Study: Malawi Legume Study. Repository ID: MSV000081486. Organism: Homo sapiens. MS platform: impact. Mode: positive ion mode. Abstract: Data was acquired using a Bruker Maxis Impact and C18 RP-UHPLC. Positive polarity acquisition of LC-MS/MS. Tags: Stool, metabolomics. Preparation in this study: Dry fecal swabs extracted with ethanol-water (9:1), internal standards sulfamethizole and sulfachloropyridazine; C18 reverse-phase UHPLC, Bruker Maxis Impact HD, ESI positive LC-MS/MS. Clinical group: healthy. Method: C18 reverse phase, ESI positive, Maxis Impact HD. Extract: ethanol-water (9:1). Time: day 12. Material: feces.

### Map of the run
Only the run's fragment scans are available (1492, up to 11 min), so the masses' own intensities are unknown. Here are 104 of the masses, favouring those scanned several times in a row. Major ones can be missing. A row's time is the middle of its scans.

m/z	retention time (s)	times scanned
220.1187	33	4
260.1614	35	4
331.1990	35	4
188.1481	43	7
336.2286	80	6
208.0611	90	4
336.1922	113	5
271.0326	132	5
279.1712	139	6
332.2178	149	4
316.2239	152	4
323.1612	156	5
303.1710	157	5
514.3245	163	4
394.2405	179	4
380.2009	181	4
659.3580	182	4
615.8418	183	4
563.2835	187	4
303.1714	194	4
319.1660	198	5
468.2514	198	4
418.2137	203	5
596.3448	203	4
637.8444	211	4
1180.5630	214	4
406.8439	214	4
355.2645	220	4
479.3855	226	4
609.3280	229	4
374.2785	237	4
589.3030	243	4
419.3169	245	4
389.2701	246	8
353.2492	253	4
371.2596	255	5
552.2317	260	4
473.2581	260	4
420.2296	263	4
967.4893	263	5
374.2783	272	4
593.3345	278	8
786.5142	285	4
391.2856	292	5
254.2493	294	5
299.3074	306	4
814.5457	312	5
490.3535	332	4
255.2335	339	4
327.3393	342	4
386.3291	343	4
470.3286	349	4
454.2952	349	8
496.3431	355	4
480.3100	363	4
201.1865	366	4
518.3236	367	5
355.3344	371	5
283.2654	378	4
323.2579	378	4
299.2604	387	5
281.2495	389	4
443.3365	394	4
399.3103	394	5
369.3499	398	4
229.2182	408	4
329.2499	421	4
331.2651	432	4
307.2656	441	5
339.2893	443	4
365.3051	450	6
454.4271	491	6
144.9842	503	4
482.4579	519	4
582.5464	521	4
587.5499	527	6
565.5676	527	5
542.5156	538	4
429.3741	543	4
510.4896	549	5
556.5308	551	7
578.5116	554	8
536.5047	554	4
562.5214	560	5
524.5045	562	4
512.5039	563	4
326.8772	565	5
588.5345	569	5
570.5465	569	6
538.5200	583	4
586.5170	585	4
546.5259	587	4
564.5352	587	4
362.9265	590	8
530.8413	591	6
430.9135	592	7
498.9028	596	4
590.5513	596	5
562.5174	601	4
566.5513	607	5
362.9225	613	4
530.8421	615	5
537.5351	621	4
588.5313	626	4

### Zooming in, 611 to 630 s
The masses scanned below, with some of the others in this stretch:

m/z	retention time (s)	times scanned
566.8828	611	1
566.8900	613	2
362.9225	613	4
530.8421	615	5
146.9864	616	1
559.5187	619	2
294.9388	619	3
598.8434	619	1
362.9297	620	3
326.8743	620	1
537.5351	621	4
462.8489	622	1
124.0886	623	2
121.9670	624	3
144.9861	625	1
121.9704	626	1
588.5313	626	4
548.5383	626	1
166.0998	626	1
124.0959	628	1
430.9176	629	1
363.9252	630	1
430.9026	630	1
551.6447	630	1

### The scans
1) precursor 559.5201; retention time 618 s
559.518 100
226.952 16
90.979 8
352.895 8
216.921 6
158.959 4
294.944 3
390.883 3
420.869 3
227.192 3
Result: Ion formula probably C34H68N2NaO2+. This ion alone may not settle the call.

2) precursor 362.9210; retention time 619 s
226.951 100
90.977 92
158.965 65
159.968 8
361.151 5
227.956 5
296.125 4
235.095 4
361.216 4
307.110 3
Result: Likely inorganic or metal-containing ion. (p = 0.80)

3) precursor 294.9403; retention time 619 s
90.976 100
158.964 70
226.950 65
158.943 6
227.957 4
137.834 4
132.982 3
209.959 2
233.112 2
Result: Likely salt cluster ion. (p = 0.97)

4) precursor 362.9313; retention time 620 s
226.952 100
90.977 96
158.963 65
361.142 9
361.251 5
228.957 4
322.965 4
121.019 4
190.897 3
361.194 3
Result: Reads as salt cluster ion (C2H9O10SNa6+). (p = 0.97)

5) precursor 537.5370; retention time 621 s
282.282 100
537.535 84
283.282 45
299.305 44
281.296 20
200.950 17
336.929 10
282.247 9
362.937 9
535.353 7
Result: Ion formula probably C34H69N2O2+. (p = 0.58).
Possible structures for C34H68N2O2 [M+H]+ (probability): N-[2-(hexadecanoylamino)ethyl]hexadecanamide, CCCCCCCCCCCCCCCC(=O)NCCNC(=O)CCCCCCCCCCCCCCC, p=0.21; none of these, p=0.79
Fragment ions: 281.296: C18H37N2+; 282.282: C18H36NO+; 299.305: C18H39N2O+; 537.535: C34H69N2O2+ (precursor)

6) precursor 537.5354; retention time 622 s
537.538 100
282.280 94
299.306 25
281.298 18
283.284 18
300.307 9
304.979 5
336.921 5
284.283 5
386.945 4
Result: Ion formula probably C34H69N2O2+. A better scan would help confirm this. (p = 0.78).
Possible structures for C34H68N2O2 [M+H]+ (probability): N-[2-(hexadecanoylamino)ethyl]hexadecanamide, CCCCCCCCCCCCCCCC(=O)NCCNC(=O)CCCCCCCCCCCCCCC, p=0.22; 2-hexyl-N-[2-(2-hexyldecanoylamino)ethyl]decanamide, CCCCCCCCC(CCCCCC)C(=O)NCCNC(=O)C(CCCCCC)CCCCCCCC, p=0.04; none of these, p=0.74
Fragment ions: 281.298: C18H37N2+; 282.280: C18H36NO+; 299.306: C18H39N2O+; 537.538: C34H69N2O2+ (precursor)

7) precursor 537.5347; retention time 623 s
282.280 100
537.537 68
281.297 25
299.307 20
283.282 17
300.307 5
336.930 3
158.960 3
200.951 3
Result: Tentatively N-[2-(hexadecanoylamino)ethyl]hexadecanamide, CCCCCCCCCCCCCCCC(=O)NCCNC(=O)CCCCCCCCCCCCCCC or a related isomer (C34H68N2O2, [M+H]+). (p = 0.66).
Fragment ions: 281.297: C18H37N2+; 282.280: C18H36NO+; 299.307: C18H39N2O+; 537.537: C34H69N2O2+ (precursor)

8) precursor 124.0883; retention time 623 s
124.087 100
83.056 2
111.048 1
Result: Ion formula probably C6H10N3+. A better scan would help confirm this.

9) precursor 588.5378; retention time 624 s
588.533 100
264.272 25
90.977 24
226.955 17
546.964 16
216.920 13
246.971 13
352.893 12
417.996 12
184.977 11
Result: Ion formula probably C38H70NO3+. A better scan would help confirm this.

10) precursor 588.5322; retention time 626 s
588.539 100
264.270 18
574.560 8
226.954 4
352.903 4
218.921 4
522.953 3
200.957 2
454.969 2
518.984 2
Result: Ion formula probably C38H70NO3+. A better scan would help confirm this.

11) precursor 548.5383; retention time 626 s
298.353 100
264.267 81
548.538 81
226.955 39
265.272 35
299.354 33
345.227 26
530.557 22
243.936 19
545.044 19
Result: ceramide; Cer 18:1;O2/18:0; C36H71NO3; [M+H-H2O]+.

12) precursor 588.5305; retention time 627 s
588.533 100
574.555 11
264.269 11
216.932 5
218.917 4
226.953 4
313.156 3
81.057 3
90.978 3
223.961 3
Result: Ion formula probably C38H70NO3+. A better scan would help confirm this.

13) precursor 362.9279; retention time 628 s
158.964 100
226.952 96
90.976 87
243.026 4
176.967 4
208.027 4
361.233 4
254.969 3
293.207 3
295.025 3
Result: Likely salt cluster ion. (p = 0.80)

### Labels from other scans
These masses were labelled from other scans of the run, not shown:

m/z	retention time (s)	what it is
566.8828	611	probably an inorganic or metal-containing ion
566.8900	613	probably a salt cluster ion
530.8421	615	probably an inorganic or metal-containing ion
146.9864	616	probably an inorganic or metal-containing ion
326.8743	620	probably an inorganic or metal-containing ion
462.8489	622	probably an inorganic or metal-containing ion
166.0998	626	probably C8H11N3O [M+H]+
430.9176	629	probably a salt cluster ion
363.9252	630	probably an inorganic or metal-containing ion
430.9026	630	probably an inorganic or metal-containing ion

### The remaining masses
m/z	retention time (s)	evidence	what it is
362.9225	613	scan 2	probably an inorganic or metal-containing ion
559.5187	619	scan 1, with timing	probably [M+Na]+ of the molecule that gives 537.5351 (tentatively N-[2-(hexadecanoylamino)ethyl]hexadecanamide or an isomer), usually a lab contaminant
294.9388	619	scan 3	probably a salt cluster ion
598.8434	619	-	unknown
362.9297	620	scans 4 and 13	probably a salt cluster ion
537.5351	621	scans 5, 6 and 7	tentatively N-[2-(hexadecanoylamino)ethyl]hexadecanamide or an isomer, C34H68N2O2 [M+H]+, usually a lab contaminant
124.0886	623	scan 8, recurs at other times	tentatively C6H10N3+ (perhaps background, or a peak's tail)
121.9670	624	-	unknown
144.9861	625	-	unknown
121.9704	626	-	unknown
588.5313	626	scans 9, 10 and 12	tentatively C38H70NO3+
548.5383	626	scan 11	Cer 18:1;O2/18:0, C36H71NO3 [M+H-H2O]+
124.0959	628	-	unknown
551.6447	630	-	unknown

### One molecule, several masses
- At 621 s, 2 masses probably come from one molecule, tentatively N-[2-(hexadecanoylamino)ethyl]hexadecanamide or an isomer (C34H68N2O2), usually a lab contaminant: 537.5351 [M+H]+ and 559.5187 [M+Na]+.